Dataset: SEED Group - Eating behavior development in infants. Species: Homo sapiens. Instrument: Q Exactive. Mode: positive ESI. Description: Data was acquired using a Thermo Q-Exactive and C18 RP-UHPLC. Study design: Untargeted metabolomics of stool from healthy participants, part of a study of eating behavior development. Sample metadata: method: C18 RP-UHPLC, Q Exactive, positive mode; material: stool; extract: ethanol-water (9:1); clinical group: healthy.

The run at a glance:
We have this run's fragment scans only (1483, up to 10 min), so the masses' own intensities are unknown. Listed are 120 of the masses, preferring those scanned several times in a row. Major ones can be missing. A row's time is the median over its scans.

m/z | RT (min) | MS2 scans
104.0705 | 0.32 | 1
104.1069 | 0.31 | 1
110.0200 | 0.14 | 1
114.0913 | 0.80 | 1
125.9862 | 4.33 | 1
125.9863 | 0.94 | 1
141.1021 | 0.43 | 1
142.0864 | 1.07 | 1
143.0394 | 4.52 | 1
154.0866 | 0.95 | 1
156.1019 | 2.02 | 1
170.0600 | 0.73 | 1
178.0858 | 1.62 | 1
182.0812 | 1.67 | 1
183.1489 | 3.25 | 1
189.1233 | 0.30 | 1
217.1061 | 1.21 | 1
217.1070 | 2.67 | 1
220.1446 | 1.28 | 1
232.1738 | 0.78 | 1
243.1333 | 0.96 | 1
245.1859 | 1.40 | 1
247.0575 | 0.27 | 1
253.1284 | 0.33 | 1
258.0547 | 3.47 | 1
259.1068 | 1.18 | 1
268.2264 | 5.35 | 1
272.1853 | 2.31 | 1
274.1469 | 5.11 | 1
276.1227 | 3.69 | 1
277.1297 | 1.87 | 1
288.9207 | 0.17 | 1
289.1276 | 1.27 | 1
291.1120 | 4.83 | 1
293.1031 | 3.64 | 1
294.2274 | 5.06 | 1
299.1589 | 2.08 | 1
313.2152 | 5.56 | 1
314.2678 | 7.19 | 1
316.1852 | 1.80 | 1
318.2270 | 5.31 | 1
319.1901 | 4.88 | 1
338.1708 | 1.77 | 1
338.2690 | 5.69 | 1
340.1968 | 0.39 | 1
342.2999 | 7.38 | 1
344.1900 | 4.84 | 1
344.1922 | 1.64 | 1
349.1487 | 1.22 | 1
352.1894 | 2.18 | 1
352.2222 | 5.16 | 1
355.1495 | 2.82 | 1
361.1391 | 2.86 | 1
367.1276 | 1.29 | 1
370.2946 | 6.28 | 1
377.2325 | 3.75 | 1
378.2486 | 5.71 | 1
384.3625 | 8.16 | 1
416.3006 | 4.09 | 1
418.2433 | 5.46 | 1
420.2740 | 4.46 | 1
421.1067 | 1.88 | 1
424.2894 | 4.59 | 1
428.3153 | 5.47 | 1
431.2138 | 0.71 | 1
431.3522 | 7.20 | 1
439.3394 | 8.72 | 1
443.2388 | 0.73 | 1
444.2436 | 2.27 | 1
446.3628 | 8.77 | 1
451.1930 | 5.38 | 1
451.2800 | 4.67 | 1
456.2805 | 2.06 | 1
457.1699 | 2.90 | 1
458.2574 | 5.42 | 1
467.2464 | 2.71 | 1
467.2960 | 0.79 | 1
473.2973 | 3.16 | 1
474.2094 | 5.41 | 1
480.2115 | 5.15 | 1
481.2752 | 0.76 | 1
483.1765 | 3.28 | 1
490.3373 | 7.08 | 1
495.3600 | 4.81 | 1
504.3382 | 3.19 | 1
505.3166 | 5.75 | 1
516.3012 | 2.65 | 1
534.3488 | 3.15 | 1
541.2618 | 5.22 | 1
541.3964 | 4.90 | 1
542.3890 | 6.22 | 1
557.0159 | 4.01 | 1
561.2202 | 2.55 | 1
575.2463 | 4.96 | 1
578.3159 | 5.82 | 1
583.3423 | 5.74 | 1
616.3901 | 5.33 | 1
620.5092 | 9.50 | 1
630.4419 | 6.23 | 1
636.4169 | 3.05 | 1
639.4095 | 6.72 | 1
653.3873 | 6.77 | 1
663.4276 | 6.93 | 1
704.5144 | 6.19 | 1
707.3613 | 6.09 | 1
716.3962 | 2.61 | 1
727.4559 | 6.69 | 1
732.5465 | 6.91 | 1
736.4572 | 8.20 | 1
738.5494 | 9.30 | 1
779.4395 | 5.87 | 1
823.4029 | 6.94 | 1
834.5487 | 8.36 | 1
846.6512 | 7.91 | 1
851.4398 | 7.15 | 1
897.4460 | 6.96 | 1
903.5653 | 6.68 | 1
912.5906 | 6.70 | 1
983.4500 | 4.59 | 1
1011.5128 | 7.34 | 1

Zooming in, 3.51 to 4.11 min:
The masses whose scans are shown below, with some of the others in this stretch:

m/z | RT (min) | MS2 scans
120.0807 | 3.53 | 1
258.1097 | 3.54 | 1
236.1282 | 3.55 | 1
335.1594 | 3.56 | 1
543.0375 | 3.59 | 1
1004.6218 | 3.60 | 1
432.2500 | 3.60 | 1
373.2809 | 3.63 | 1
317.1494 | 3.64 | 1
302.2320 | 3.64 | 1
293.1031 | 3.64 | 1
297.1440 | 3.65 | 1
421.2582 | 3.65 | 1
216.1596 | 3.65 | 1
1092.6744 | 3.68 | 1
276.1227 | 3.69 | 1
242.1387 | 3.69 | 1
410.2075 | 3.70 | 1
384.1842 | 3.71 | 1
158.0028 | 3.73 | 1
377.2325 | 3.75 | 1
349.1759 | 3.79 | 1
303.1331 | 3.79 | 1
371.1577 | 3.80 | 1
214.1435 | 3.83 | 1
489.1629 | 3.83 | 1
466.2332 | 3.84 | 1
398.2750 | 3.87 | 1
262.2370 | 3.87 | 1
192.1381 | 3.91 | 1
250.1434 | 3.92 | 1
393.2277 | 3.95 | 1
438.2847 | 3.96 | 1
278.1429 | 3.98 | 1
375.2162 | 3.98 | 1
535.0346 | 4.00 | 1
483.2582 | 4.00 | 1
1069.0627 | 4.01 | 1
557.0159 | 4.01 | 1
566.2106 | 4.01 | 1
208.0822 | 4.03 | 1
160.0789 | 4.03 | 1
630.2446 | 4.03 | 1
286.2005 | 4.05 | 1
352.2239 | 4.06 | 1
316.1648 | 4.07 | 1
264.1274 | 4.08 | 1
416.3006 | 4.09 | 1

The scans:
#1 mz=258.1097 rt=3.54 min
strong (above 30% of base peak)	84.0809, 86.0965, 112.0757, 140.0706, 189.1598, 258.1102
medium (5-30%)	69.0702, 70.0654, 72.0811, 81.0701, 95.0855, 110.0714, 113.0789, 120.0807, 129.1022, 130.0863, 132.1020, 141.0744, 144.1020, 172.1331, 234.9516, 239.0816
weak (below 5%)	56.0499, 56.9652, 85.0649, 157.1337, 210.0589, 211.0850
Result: Likely formula C13H17NO3 ([M+Na]+, ion C13H17NNaO3+). This ion alone may not settle the call. Estimated probability 0.85.
Annotated peaks:
- 258.1102 C13H17NNaO3+ (precursor)
- 144.1020 C7H14NO2+
- 140.0706 C7H10NO2+
- 132.1020 C6H14NO2+
- 130.0863 C6H12NO2+
- 120.0807 C8H10N+
- 112.0757 C6H10NO+
- 95.0855 C7H11+
- 86.0965 C5H12N+
- 85.0649 C5H9O+
- 84.0809 C5H10N+
- 81.0701 C6H9+
- 72.0811 C4H10N+
- 70.0654 C4H8N+
- 69.0702 C5H9+
- 56.0499 C3H6N+

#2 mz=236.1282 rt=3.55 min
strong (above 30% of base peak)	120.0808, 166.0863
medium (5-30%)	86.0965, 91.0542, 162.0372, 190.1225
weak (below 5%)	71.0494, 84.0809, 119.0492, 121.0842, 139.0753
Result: Elutes with scan 1, and the two masses fit one molecule, C13H17NO3, as [M+Na]+ there and [M+H]+ here. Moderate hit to Phe-C4:0, CCCC(=O)NC(Cc1ccccc1)C(=O)O; C13H17NO3 as [M+H]+. The formula is firmer than the structure.
Annotated peaks:
- 190.1225 C12H16NO+
- 166.0863 C9H12NO2+
- 120.0808 C8H10N+
- 71.0494 C4H7O+

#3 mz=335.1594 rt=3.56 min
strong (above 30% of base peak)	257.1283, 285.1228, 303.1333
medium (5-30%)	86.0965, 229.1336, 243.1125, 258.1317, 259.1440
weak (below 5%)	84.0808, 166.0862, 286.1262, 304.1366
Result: Likely formula C17H22N2O5 ([M+H]+, ion C17H23N2O5+). Estimated probability 0.98.
Annotated peaks:
- 303.1333 C16H19N2O4+
- 285.1228 C16H17N2O3+
- 259.1440 C15H19N2O2+
- 257.1283 C15H17N2O2+
- 243.1125 C14H15N2O2+
- 229.1336 C14H17N2O+
- 166.0862 C9H12NO2+
- 86.0965 C5H12N+

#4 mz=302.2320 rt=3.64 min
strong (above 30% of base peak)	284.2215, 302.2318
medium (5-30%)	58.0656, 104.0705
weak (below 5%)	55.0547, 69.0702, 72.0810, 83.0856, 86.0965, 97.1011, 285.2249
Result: Tentatively 3-hydroxytetradecanoyl glycine, CCCCCCCCCCCC(O)CC(=O)NCC(=O)O or a related isomer (C16H31NO4, [M+H]+). Estimated probability 0.56.
Annotated peaks:
- 302.2318 C16H32NO4+ (precursor)
- 284.2215 C16H30NO3+
- 104.0705 C4H10NO2+
- 97.1011 C7H13+
- 83.0856 C6H11+
- 72.0810 C4H10N+
- 69.0702 C5H9+
- 58.0656 C3H8N+

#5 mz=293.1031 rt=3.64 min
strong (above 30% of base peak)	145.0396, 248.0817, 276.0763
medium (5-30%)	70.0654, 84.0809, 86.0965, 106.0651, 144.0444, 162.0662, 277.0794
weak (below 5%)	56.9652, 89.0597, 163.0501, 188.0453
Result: Likely formula C16H12N4O2 ([M+H]+, ion C16H13N4O2+). Estimated probability 0.84.
Annotated peaks:
- 276.0763 C16H10N3O2+
- 248.0817 C15H10N3O+
- 162.0662 C8H8N3O+
- 145.0396 C8H5N2O+
- 144.0444 C9H6NO+
- 106.0651 C7H8N+

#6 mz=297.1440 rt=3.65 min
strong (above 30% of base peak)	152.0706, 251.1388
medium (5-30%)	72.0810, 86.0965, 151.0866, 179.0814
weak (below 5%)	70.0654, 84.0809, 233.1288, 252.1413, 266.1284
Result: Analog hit: Phenylalanylvaline | CC(C)C(NC(=O)C(N)Cc1ccccc1)C(=O)O | [M+H]+ | delta +31.9898 | +O2. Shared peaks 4, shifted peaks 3. Ion C14H21N2O5+, neutral C14H20N2O5. The scaffold is a hypothesis.
Annotated peaks:
- 251.1388 C13H19N2O3+
- 152.0706 C8H10NO2+
- 86.0965 C5H12N+
- 84.0809 C5H10N+
- 72.0810 C4H10N+
- 70.0654 C4H8N+

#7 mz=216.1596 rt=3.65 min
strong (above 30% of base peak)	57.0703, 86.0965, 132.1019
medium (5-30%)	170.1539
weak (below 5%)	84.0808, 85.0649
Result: Likely formula C11H21NO3 ([M+H]+, ion C11H22NO3+). Estimated probability 0.96.
Annotated peaks:
- 170.1539 C10H20NO+
- 132.1019 C6H14NO2+
- 86.0965 C5H12N+
- 85.0649 C5H9O+
- 57.0703 C4H9+
Structure candidates for C11H21NO3 [M+H]+, most likely first:
- 4-methyl-2-(3-methylbutanoylamino)pentanoic acid, CC(C)CC(=O)NC(CC(C)C)C(=O)O (in silico) 5%
- 4-methyl-2-(2-methylbutanoylamino)pentanoic acid, CCC(C)C(=O)NC(CC(C)C)C(=O)O 5%
- something else 90%

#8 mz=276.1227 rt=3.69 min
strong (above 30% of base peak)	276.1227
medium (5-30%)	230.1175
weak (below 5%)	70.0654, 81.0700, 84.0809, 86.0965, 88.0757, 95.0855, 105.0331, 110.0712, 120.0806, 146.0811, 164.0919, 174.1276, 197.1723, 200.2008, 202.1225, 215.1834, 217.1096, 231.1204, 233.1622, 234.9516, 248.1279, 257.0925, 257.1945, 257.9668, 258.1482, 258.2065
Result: Ion formula probably C15H18NO4+. Estimated probability 0.86.
Annotated peaks:
- 276.1227 C15H18NO4+ (precursor)
- 248.1279 C14H18NO3+
- 230.1175 C14H16NO2+
- 202.1225 C13H16NO+
- 174.1276 C12H16N+
- 146.0811 C6H12NO3+
- 120.0806 C8H10N+
- 88.0757 C4H10NO+
- 86.0965 C5H12N+
- 84.0809 C5H10N+
- 70.0654 C4H8N+

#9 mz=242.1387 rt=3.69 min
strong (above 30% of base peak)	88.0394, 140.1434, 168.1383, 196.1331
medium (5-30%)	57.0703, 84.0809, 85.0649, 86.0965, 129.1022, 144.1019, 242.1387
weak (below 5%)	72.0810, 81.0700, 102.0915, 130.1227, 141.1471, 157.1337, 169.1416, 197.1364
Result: Likely formula C12H19NO4 ([M+H]+, ion C12H20NO4+). Estimated probability 0.84.
Annotated peaks:
- 242.1387 C12H20NO4+ (precursor)
- 196.1331 C11H18NO2+
- 168.1383 C10H18NO+
- 144.1019 C7H14NO2+
- 140.1434 C9H18N+
- 88.0394 C3H6NO2+
- 86.0965 C5H12N+
- 85.0649 C5H9O+
- 84.0809 C5H10N+
- 57.0703 C4H9+
Structure candidates for C12H19NO4 [M+H]+, most likely first:
- 1-(3-methyl-2-oxopentanoyl)piperidine-2-carboxylic acid, CCC(C)C(=O)C(=O)N1CCCCC1C(=O)O 8%
- 1-(4-methyl-2-oxopentanoyl)piperidine-2-carboxylic acid, CC(C)CC(=O)C(=O)N1CCCCC1C(=O)O 5%
- something else 87%

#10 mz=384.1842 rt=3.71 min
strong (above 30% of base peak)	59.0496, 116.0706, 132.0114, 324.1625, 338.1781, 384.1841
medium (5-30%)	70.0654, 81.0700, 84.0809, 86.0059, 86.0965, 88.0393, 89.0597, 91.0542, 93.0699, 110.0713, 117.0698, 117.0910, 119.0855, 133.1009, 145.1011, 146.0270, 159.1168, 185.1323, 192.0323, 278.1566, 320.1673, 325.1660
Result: Ion formula probably C19H30NO5S+. Estimated probability 0.79.
Annotated peaks:
- 384.1841 C19H30NO5S+ (precursor)
- 338.1781 C18H28NO3S+
- 324.1625 C17H26NO3S+
- 320.1673 C18H26NO2S+
- 278.1566 C16H24NOS+
- 192.0323 C6H10NO4S+
- 185.1323 C14H17+
- 159.1168 C12H15+
- 146.0270 C5H8NO2S+
- 145.1011 C11H13+
- 132.0114 C4H6NO2S+
- 119.0855 C9H11+
- 117.0910 C6H13O2+
- 117.0698 C9H9+
- 116.0706 C5H10NO2+
- 93.0699 C7H9+
- 91.0542 C7H7+
- 88.0393 C3H6NO2+
- 86.0965 C5H12N+
- 86.0059 C3H4NS+
- 84.0809 C5H10N+
- 81.0700 C6H9+
- 70.0654 C4H8N+
- 59.0496 C3H7O+
Structure candidates for C19H29NO5S [M+H]+, most likely first:
- CC12CCC3C(C(O)C=C4CC(OS(N)(=O)=O)CCC43C)C1CCC2=O 14%
- CC12CCC3C(CC=C4CC(OS(=O)(=O)ON)CCC43C)C1CCC2=O 5%
- something else 81%

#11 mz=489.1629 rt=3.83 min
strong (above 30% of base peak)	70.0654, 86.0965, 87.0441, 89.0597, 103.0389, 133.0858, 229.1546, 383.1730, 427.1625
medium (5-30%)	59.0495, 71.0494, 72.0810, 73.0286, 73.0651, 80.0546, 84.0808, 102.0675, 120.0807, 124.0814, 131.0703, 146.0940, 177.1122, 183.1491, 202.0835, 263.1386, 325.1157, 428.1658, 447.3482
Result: Fragments with one fitting formula: 131.0703 C6H11O3+, 120.0807 C8H10N+, 103.0389 C4H7O3+, 89.0597 C4H9O2+, 87.0441 C4H7O2+, 86.0965 C5H12N+, 84.0808 C5H10N+, 73.0651 C4H9O+, 73.0286 C3H5O2+, 72.0810 C4H10N+, 71.0494 C4H7O+, 70.0654 C4H8N+, 59.0495 C3H7O+. Often a marker: 89.0597 (polyethylene glycol unit), 86.0965 (leucine or isoleucine immonium), 70.0654 (proline immonium); isomers are possible. Formula candidates: C25H26N2NaO7+, score 0.09.

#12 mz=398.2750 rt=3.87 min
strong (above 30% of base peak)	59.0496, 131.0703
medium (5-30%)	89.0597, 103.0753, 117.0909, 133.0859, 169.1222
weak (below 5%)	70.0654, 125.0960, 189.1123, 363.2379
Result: Likely formula C18H36O8 ([M+NH4]+, ion C18H40NO8+). Estimated probability 0.95. Class: Organooxygen compounds.
Annotated peaks:
- 363.2379 C18H35O7+
- 169.1222 C10H17O2+
- 131.0703 C6H11O3+
- 117.0909 C6H13O2+
- 103.0753 C5H11O2+
- 89.0597 C4H9O2+
- 59.0496 C3H7O+
Structure candidates for C18H36O8 [M+NH4]+, most likely first:
- CC(O)COC(C)COC(C)COC(C)COC(C)COC(C)C(=O)O (in silico) 20%
- CC(O)COC(C)COC(C)COC(C)C(=O)OC(C)COC(C)CO 3%
- something else 77%

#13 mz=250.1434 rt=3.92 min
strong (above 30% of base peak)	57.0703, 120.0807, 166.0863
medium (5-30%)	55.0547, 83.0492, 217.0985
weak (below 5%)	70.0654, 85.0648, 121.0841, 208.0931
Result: Ion formula C14H20NO3+; adduct and structure open. Estimated probability 1.00. Class: Carboxylic acids and derivatives.
Annotated peaks:
- 166.0863 C9H12NO2+
- 120.0807 C8H10N+
- 83.0492 C5H7O+
- 57.0703 C4H9+
- 55.0547 C4H7+

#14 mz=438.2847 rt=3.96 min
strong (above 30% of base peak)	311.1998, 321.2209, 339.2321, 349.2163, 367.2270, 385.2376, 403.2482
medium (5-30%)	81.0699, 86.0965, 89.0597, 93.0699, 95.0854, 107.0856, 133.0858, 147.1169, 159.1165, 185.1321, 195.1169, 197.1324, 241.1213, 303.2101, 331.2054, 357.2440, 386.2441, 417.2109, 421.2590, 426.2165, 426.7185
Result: Ion formula C24H40NO6+; adduct and structure open. Estimated probability 1.00. Class: Steroids and steroid derivatives.
Annotated peaks:
- 421.2590 C24H37O6+
- 403.2482 C24H35O5+
- 385.2376 C24H33O4+
- 367.2270 C24H31O3+
- 357.2440 C23H33O3+
- 349.2163 C24H29O2+
- 339.2321 C23H31O2+
- 321.2209 C23H29O+
- 311.1998 C21H27O2+
- 303.2101 C23H27+
- 197.1324 C15H17+
- 195.1169 C15H15+
- 185.1321 C14H17+
- 159.1165 C12H15+
- 147.1169 C11H15+
- 107.0856 C8H11+
- 95.0854 C7H11+
- 93.0699 C7H9+
- 81.0699 C6H9+

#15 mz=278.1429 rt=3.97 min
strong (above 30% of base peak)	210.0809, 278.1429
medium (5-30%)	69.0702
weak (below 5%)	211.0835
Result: Likely formula C13H19N5S ([M+H]+, ion C13H20N5S+). Estimated probability 0.81.
Annotated peaks:
- 278.1429 C13H20N5S+ (precursor)
- 210.0809 C8H12N5S+
- 69.0702 C5H9+

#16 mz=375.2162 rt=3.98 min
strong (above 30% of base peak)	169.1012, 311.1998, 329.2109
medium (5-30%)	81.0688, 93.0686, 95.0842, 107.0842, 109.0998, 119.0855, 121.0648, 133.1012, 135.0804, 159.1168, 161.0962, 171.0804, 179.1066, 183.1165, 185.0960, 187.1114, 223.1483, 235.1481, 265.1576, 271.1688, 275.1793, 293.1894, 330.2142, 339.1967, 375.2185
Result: Ion formula C22H31O5+; adduct and structure open. Estimated probability 1.00.
Annotated peaks:
- 375.2185 C22H31O5+ (precursor)
- 339.1967 C22H27O3+
- 329.2109 C21H29O3+
- 311.1998 C21H27O2+
- 293.1894 C21H25O+
- 275.1793 C21H23+
- 271.1688 C18H23O2+
- 265.1576 C19H21O+
- 223.1483 C17H19+
- 187.1114 C13H15O+
- 185.0960 C13H13O+
- 183.1165 C14H15+
- 179.1066 C11H15O2+
- 171.0804 C12H11O+
- 169.1012 C13H13+
- 161.0962 C11H13O+
- 159.1168 C12H15+
- 135.0804 C9H11O+
- 121.0648 C8H9O+
- 119.0855 C9H11+

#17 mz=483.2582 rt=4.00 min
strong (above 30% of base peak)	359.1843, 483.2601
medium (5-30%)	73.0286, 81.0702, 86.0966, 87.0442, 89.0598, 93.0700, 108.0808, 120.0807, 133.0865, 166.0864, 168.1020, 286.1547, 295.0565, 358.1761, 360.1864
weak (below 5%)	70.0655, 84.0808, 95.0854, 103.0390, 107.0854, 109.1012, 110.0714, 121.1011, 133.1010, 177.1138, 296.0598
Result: Fragments with one fitting formula: 120.0807 C8H10N+, 108.0808 C7H10N+, 93.0700 C7H9+, 89.0598 C4H9O2+, 87.0442 C4H7O2+, 86.0966 C5H12N+, 81.0702 C6H9+, 73.0286 C3H5O2+. Often a marker: 89.0598 (polyethylene glycol unit); isomers are possible.

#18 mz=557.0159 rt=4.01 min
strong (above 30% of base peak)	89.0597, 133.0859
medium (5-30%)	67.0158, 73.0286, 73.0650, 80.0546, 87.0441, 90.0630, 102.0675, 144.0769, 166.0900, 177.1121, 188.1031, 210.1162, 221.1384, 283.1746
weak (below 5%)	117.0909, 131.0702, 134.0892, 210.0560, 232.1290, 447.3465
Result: Likely inorganic or metal-containing ion. A better scan would help confirm this. Estimated probability 0.78.

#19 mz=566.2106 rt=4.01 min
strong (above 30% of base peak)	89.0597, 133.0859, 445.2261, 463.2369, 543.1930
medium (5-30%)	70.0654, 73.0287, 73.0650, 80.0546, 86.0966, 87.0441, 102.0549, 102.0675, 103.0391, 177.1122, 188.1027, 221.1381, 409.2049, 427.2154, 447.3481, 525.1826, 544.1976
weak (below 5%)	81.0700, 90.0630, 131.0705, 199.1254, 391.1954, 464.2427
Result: Fragments with one fitting formula: 103.0391 C4H7O3+, 102.0549 C4H8NO2+, 89.0597 C4H9O2+, 87.0441 C4H7O2+, 86.0966 C5H12N+, 73.0650 C4H9O+, 73.0287 C3H5O2+, 70.0654 C4H8N+. Often a marker: 89.0597 (polyethylene glycol unit); isomers are possible.

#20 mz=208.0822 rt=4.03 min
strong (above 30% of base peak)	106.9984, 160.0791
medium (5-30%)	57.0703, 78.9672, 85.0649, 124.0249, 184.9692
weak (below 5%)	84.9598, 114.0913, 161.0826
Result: Likely formula C8H17NOS2 ([M+H]+, ion C8H18NOS2+). Estimated probability 0.99. Class: Fatty Acyls.
Annotated peaks:
- 160.0791 C7H14NOS+
- 124.0249 C3H10NS2+
- 106.9984 C3H7S2+
- 85.0649 C5H9O+
- 78.9672 CH3S2+
- 57.0703 C4H9+

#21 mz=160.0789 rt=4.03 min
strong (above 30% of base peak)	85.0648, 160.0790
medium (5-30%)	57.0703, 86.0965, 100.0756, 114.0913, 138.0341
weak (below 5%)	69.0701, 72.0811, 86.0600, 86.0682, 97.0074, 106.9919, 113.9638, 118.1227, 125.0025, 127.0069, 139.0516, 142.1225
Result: Ion formula probably C7H14NOS+. Estimated probability 0.73.
Annotated peaks:
- 160.0790 C7H14NOS+ (precursor)
- 114.0913 C6H12NO+
- 100.0756 C5H10NO+
- 86.0965 C5H12N+
- 85.0648 C5H9O+
- 72.0811 C4H10N+
- 57.0703 C4H9+

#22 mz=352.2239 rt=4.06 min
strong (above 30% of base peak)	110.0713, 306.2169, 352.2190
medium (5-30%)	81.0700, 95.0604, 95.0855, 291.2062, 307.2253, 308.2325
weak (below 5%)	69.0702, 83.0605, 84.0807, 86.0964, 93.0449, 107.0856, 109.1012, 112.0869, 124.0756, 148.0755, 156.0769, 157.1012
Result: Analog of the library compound (CCCCCCCCC(=O)NC(Cc1c[nH]cn1)C(=O)O); mass difference +56.0262, +C3H4O. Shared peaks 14, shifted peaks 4. Likely C18H29N3O4, observed as [M+H]+. The link is tentative.
Annotated peaks:
- 352.2190 C18H30N3O4+ (precursor)
- 308.2325 C17H30N3O2+
- 306.2169 C17H28N3O2+
- 291.2062 C17H27N2O2+
- 156.0769 C6H10N3O2+
- 112.0869 C5H10N3+
- 110.0713 C5H8N3+
- 95.0604 C5H7N2+
- 93.0449 C5H5N2+
- 86.0964 C5H12N+
- 84.0807 C5H10N+
- 83.0605 C4H7N2+
- 81.0700 C6H9+

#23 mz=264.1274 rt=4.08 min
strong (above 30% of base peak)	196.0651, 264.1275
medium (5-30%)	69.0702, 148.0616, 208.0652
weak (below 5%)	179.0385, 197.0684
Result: Likely formula C12H17N5S ([M+H]+, ion C12H18N5S+). Estimated probability 0.97.
Annotated peaks:
- 264.1275 C12H18N5S+ (precursor)
- 208.0652 C8H10N5S+
- 196.0651 C7H10N5S+
- 179.0385 C7H7N4S+
- 148.0616 C6H6N5+
- 69.0702 C5H9+
Structure candidates for C12H17N5S [M+H]+, most likely first:
- CSc1nc(NCC=C(C)C)c2ncn(C)c2n1 48%
- CSc1nc(NCC=C(C)C)c2c(ncn2C)n1 5%
- CSc1nc(NCC=C(C)C)c2n[nH]c(C)c2n1 3%
- CSc1nc(NCC=C(C)C)c2[nH]c(C)nc2n1 (in silico) 3%
- something else 41%

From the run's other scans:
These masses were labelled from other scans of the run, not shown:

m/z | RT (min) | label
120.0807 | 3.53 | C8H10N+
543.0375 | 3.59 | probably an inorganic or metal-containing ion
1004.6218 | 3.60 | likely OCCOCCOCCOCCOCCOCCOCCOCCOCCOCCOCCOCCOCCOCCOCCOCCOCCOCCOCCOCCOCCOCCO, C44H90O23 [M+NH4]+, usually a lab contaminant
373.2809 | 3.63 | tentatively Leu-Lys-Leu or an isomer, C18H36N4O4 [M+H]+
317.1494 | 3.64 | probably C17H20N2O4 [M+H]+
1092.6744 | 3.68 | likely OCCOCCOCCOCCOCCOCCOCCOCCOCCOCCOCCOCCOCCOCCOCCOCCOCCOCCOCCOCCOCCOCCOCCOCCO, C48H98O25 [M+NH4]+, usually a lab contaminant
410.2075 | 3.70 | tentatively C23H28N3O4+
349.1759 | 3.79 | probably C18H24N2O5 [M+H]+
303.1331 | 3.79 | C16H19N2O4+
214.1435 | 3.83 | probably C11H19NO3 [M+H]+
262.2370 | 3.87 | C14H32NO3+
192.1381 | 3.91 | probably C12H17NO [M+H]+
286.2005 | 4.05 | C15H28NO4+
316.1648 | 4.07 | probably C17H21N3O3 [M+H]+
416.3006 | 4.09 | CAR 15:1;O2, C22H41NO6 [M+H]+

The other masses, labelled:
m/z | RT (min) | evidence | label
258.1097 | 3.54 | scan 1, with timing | probably [M+Na]+ of the molecule that gives 236.1282 (tentatively Phe-C4:0 or an isomer)
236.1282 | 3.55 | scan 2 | tentatively Phe-C4:0 or an isomer, C13H17NO3 [M+H]+
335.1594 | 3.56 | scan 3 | probably C17H22N2O5 [M+H]+
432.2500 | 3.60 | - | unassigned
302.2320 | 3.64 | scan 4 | tentatively 3-hydroxytetradecanoyl glycine or an isomer, C16H31NO4 [M+H]+
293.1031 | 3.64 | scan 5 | probably C16H12N4O2 [M+H]+
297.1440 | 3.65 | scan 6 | probably C14H20N2O5 [M+H]+
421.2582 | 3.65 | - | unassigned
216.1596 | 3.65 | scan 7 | probably C11H21NO3 [M+H]+
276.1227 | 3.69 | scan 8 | tentatively C15H18NO4+
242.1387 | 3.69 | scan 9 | probably C12H19NO4 [M+H]+
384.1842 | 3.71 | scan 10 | tentatively C19H30NO5S+
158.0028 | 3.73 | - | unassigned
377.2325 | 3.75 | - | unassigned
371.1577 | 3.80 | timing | probably [M+Na]+ of the molecule that gives 349.1759 (C18H24N2O5)
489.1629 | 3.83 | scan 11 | unassigned
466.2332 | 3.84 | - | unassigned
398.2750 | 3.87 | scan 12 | probably C18H36O8 [M+NH4]+
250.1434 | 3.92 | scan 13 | C14H20NO3+
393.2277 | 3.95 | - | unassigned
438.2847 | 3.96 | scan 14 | C24H40NO6+
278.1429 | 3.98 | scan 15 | probably C13H19N5S [M+H]+
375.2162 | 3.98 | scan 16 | C22H31O5+
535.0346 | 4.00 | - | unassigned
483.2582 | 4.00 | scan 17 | unassigned
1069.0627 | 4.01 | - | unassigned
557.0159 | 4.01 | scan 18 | probably an inorganic or metal-containing ion
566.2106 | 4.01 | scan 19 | unassigned
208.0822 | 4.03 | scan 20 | probably C8H17NOS2 [M+H]+
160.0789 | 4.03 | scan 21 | tentatively C7H14NOS+
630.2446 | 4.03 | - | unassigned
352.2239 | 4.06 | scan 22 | probably C18H29N3O4 [M+H]+
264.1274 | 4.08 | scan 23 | probably C12H17N5S [M+H]+

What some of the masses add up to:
- At 3.55 min, 2 masses probably come from one molecule, tentatively Phe-C4:0 or an isomer (C13H17NO3): 236.1282 [M+H]+ and 258.1097 [M+Na]+.
- At 3.79 min, 2 masses probably come from one molecule, C18H24N2O5: 349.1759 [M+H]+ and 371.1577 [M+Na]+.